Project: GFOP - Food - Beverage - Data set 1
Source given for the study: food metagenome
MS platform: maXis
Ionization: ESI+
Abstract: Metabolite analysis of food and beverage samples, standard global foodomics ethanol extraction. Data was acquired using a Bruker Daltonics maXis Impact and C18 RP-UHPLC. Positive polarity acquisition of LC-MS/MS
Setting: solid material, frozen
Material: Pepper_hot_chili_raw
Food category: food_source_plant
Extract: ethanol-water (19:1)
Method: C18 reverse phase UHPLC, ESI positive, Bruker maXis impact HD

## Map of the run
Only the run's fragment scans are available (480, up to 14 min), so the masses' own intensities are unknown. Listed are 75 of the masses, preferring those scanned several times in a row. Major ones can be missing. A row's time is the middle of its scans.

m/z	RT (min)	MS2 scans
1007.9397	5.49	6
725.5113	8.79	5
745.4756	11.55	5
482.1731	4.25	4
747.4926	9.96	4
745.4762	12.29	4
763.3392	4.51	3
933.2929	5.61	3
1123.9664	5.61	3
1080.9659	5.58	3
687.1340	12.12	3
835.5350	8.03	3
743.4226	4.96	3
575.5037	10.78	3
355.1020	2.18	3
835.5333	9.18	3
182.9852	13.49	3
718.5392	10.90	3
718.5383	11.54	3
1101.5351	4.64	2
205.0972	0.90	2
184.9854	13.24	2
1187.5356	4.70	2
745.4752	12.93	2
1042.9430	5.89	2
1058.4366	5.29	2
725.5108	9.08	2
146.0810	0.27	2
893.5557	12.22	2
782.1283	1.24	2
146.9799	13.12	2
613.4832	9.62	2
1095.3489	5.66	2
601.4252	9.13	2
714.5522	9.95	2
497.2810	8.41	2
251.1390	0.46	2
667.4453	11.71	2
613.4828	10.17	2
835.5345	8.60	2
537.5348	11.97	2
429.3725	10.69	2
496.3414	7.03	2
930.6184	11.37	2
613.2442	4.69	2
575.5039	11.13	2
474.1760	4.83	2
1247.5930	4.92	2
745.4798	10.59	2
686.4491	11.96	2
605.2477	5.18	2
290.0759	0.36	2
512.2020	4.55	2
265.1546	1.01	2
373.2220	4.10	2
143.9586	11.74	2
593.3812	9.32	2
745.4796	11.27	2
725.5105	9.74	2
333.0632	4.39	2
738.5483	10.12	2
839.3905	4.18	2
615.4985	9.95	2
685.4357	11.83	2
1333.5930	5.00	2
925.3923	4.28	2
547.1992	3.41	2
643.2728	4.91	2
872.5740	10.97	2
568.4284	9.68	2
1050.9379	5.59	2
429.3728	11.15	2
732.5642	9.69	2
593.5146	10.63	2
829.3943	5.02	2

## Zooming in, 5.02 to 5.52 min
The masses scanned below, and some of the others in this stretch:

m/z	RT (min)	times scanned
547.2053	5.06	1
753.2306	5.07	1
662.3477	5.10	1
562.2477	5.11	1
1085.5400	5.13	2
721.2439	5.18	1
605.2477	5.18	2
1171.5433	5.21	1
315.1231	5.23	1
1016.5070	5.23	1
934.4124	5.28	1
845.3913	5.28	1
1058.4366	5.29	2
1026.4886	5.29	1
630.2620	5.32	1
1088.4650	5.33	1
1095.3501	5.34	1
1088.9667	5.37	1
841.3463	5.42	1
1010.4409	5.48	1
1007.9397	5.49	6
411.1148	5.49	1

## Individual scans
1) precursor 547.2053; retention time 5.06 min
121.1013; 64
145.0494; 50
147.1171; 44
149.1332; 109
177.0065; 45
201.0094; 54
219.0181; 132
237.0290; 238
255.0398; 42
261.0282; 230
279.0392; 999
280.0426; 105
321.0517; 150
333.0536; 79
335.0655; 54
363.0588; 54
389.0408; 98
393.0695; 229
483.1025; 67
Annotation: Low-mass fragments fit 149.1332 C11H17+, 121.1013 C9H13+.

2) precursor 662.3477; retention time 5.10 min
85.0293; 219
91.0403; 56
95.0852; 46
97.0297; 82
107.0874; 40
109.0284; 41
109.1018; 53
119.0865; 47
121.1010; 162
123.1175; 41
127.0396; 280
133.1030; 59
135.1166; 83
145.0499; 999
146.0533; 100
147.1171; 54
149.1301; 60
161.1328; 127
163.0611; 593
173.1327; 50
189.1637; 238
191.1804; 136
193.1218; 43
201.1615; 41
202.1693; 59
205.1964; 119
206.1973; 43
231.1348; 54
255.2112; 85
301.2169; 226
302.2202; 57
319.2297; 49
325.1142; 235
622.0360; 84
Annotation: Low-mass fragments fit 173.1327 C13H17+, 161.1328 C12H17+, 147.1171 C11H15+, 145.0499 C6H9O4+, 135.1166 C10H15+, 127.0396 C6H7O3+, 121.1010 C9H13+, 109.1018 C8H13+.

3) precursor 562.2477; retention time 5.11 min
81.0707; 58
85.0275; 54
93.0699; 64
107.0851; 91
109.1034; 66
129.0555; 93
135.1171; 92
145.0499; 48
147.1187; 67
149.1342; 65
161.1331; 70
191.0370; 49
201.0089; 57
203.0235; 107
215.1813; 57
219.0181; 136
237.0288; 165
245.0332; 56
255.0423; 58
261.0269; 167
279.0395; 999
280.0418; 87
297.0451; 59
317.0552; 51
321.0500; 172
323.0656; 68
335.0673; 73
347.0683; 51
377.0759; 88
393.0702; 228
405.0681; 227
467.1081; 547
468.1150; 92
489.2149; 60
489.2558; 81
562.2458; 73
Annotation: Low-mass fragments fit 161.1331 C12H17+, 135.1171 C10H15+, 129.0555 C6H9O3+, 107.0851 C8H11+, 93.0699 C7H9+, 81.0707 C6H9+.

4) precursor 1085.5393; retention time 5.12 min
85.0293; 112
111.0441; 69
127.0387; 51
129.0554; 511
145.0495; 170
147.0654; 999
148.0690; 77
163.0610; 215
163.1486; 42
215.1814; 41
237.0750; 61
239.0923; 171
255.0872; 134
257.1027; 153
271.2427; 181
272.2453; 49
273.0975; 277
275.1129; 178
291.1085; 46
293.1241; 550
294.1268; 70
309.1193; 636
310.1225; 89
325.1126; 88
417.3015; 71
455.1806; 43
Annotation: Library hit: Capsianoside ii; C50H84O25; [M+H]+; C=CC(C)(CCC=C(C)CCC=C(C)CCC=C(C)COC1OC(C)C(O)C(OC2OC(COC3OC(C)C(O)C(O)C3O)C(O)C(O)C2O)C1O)OC1OC(CO)C(O)C(O)C1OC1OC(CO)C(O)C(O)C1O. Regioisomers cannot be ruled out by MS2.
Assigned peaks: 85.0293 = C4H5O2+; 111.0441 = C6H7O2+; 127.0387 = C6H7O3+; 129.0554 = C6H9O3+; 145.0495 = C6H9O4+; 147.0654 = C6H11O4+; 163.0610 = C6H11O5+; 163.1486 = C12H19+; 239.0923 = C12H15O5+; 255.0872 = C12H15O6+; 257.1027 = C12H17O6+; 271.2427 = C20H31+; 273.0975 = C12H17O7+; 275.1129 = C12H19O7+; 293.1241 = C12H21O8+; 309.1193 = C12H21O9+; 325.1126 = C12H21O10+; 417.3015 = C26H41O4+; 455.1806 = C36H23+

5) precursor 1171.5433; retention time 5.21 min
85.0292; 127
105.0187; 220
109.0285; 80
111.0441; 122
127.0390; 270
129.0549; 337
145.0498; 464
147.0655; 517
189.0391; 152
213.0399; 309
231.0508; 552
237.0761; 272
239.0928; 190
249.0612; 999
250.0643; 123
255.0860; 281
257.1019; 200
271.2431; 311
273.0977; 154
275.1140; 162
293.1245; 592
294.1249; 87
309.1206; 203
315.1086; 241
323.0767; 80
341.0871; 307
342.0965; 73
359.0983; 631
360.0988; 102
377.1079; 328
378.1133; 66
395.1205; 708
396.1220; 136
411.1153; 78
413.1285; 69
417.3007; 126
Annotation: C53H87O28+; most likely C53H86O28 as [M+H]+. No structure assigned.
Assigned peaks: 85.0292 = C4H5O2+; 105.0187 = C3H5O4+; 109.0285 = C6H5O2+; 111.0441 = C6H7O2+; 127.0390 = C6H7O3+; 129.0549 = C6H9O3+; 145.0498 = C6H9O4+; 147.0655 = C6H11O4+; 189.0391 = C7H9O6+; 213.0399 = C9H9O6+; 231.0508 = C9H11O7+; 237.0761 = C12H13O5+; 239.0928 = C12H15O5+; 249.0612 = C9H13O8+; 255.0860 = C12H15O6+; 257.1019 = C12H17O6+; 271.2431 = C20H31+; 273.0977 = C12H17O7+; 275.1140 = C12H19O7+; 293.1245 = C12H21O8+; 315.1086 = C14H19O8+; 323.0767 = C15H15O8+; 341.0871 = C15H17O9+; 359.0983 = C15H19O10+; 377.1079 = C15H21O11+; 395.1205 = C15H23O12+; 411.1153 = C15H23O13+; 413.1285 = C15H25O13+; 417.3007 = C26H41O4+

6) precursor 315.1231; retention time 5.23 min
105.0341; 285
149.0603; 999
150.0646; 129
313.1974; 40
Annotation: Tentatively Diethylene glycol dibenzoate, O=C(OCCOCCOC(=O)c1ccccc1)c1ccccc1 (C18H18O5, [M+H]+).
Assigned peaks: 105.0341 = C7H5O+; 149.0603 = C9H9O2+
Chance of each structure for C18H18O5 [M+H]+: 0.69 Diethylene glycol dibenzoate, O=C(OCCOCCOC(=O)c1ccccc1)c1ccccc1; 0.31 not listed

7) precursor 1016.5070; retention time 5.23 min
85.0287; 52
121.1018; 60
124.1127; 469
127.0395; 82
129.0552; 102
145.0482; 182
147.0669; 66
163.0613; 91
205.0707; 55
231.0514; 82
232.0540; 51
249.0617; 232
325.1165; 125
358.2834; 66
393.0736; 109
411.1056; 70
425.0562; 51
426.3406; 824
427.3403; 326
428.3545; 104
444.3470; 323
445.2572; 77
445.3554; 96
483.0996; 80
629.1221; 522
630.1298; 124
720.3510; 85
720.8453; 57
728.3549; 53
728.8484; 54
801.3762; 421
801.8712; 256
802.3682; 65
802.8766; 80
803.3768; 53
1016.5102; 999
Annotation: Low-mass fragments fit 147.0669 C7H7N4+, 129.0552 C6H9O3+, 127.0395 C6H7O3+, 124.1127 C8H14N+, 121.1018 C9H13+, 85.0287 C4H5O2+.

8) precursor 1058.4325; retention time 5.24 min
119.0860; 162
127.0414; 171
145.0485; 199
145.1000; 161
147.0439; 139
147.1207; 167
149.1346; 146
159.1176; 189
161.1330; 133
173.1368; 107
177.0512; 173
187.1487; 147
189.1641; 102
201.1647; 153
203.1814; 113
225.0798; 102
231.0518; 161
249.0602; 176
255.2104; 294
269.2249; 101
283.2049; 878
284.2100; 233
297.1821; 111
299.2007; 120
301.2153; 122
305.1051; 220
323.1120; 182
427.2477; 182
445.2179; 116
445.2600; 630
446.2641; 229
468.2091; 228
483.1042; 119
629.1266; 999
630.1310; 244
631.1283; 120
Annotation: Low-mass fragments fit 161.1330 C12H17+, 159.1176 C12H15+, 119.0860 C9H11+.

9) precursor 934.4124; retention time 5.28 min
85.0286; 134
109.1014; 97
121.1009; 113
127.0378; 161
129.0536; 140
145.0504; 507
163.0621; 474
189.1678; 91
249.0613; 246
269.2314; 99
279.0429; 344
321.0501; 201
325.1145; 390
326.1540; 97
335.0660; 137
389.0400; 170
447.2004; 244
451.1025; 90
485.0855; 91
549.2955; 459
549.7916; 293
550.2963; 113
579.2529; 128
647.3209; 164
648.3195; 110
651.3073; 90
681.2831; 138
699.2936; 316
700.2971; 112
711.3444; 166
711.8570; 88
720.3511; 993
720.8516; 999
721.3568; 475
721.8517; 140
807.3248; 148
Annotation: Low-mass fragments fit 121.1009 C9H13+, 109.1014 C8H13+, 85.0286 C4H5O2+.

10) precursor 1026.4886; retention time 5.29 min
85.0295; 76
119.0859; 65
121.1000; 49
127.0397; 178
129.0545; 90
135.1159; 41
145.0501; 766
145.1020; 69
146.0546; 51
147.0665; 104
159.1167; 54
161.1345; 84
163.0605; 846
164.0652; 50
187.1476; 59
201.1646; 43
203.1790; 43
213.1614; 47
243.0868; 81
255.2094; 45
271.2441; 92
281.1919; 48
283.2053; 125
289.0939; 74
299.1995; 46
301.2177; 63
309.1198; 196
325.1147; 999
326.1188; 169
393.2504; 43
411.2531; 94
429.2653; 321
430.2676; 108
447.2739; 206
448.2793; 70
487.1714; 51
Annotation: Low-mass fragments fit 163.0605 C6H11O5+, 159.1167 C12H15+, 145.1020 C11H13+, 127.0397 C6H7O3+, 119.0859 C9H11+.

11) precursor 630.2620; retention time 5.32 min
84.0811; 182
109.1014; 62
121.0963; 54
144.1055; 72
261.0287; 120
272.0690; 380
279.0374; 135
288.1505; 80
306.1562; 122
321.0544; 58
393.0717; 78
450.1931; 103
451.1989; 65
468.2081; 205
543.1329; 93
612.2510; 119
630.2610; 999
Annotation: Losses from the precursor: H2O to 612.2510, C6H10O5 to 468.2081, C12H20O10 to 306.1562. Low-mass fragments fit 109.1014 C8H13+, 84.0811 C5H10N+. Formula candidates: C32H38F2N3O8+ 0.50.

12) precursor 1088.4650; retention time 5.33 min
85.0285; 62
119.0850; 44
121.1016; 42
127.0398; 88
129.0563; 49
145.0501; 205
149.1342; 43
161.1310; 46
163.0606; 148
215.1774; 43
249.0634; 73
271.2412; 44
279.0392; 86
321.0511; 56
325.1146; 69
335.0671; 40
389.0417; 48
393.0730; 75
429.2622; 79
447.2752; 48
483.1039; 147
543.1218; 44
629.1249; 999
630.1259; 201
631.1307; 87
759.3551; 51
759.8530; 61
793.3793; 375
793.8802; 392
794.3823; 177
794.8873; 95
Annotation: Low-mass fragments fit 127.0398 C6H7O3+, 85.0285 C4H5O2+.

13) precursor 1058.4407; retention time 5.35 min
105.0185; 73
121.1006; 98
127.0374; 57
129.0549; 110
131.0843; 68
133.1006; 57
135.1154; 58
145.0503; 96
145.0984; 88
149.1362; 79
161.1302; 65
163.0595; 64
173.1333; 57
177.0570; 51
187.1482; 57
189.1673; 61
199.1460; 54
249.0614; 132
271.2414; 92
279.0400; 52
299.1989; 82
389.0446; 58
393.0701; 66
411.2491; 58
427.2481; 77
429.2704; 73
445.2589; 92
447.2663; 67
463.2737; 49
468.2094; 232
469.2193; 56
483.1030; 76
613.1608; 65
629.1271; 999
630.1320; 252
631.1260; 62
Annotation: Low-mass fragments fit 173.1333 C13H17+, 129.0549 C6H9O3+, 105.0185 C3H5O4+.

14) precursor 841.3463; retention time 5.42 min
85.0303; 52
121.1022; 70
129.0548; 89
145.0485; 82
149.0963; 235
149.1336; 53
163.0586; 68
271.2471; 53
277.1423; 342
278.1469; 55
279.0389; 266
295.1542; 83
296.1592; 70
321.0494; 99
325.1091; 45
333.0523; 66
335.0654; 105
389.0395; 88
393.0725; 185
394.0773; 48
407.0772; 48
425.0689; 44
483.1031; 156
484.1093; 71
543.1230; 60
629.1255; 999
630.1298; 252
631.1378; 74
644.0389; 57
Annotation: Low-mass fragments fit 149.0963 C10H13O+, 129.0548 C6H9O3+.

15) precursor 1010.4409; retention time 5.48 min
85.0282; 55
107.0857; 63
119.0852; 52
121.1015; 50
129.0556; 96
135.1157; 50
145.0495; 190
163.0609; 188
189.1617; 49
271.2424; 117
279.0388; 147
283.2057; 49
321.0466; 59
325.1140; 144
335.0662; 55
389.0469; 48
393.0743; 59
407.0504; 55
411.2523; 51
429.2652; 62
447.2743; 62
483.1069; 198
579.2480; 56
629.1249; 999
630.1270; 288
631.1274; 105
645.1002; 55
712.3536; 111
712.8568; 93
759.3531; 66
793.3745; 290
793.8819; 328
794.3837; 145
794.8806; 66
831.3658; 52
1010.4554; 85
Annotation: Low-mass fragments fit 121.1015 C9H13+, 119.0852 C9H11+, 107.0857 C8H11+, 85.0282 C4H5O2+.

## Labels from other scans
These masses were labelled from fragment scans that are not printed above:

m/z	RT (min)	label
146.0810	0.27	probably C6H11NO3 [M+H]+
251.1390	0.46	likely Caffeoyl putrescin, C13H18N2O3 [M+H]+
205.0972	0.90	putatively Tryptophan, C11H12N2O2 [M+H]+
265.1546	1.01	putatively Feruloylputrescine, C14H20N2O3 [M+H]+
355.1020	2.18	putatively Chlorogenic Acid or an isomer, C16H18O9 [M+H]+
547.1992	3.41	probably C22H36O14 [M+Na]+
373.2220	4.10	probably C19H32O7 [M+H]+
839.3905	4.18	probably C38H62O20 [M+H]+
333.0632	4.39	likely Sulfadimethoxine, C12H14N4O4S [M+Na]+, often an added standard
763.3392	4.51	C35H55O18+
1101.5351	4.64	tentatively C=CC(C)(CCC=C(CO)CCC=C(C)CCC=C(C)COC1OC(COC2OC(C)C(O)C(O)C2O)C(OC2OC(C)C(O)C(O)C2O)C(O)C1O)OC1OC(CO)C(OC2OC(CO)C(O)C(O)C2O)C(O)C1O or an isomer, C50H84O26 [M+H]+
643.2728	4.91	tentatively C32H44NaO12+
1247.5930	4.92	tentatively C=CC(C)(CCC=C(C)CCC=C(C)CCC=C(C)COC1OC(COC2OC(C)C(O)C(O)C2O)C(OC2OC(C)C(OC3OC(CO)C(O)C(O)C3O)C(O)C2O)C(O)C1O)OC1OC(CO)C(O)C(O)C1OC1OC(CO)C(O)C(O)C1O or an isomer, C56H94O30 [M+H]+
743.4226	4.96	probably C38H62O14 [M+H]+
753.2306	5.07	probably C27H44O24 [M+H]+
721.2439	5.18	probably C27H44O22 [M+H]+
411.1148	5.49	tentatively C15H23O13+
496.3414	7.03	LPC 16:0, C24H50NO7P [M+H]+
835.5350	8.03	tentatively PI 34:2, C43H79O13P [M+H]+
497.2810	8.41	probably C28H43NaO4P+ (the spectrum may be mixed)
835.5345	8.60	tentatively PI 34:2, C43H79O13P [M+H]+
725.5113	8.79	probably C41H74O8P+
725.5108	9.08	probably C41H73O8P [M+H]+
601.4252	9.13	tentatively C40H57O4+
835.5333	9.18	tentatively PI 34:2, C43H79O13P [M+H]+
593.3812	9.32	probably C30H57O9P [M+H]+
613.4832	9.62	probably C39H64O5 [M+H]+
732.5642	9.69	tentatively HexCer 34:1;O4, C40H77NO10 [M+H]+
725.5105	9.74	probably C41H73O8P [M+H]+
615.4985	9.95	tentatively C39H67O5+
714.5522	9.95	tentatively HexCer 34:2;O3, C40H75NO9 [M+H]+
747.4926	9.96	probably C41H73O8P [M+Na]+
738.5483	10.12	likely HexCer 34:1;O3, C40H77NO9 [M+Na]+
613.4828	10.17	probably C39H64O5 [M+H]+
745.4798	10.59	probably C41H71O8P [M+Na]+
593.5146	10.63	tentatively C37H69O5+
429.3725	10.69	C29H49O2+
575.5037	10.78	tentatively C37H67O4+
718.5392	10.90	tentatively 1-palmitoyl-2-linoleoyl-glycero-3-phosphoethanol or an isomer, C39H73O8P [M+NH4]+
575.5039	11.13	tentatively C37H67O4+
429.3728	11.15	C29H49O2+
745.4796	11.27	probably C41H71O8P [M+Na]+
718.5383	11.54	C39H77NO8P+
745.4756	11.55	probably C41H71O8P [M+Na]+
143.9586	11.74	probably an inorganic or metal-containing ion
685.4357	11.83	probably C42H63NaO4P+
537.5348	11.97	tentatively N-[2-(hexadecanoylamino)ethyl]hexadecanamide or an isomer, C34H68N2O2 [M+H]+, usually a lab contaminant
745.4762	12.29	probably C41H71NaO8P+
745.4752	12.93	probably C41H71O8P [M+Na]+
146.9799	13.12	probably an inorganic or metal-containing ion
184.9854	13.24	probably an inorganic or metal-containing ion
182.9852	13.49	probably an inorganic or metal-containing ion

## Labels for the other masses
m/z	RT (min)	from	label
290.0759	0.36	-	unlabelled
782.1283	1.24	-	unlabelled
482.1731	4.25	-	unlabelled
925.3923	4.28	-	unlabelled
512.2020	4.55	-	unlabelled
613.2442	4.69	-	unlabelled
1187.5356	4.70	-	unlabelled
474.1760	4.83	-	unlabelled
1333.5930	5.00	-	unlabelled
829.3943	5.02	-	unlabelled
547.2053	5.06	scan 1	unlabelled
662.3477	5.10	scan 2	unlabelled
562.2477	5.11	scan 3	unlabelled
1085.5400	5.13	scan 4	putatively Capsianoside ii or an isomer, C50H84O25 [M+H]+
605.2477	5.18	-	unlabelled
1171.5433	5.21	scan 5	probably C53H86O28 [M+H]+
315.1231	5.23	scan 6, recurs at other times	tentatively Diethylene glycol dibenzoate, C18H18O5 [M+H]+, usually a lab contaminant (perhaps background, or a peak's tail)
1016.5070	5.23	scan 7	unlabelled
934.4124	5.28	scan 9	unlabelled
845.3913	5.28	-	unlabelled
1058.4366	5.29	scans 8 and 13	unlabelled
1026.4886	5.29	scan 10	unlabelled
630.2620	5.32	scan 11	unlabelled
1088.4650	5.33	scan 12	unlabelled
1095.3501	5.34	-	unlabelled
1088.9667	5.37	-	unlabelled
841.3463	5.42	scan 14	unlabelled
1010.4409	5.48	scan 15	unlabelled
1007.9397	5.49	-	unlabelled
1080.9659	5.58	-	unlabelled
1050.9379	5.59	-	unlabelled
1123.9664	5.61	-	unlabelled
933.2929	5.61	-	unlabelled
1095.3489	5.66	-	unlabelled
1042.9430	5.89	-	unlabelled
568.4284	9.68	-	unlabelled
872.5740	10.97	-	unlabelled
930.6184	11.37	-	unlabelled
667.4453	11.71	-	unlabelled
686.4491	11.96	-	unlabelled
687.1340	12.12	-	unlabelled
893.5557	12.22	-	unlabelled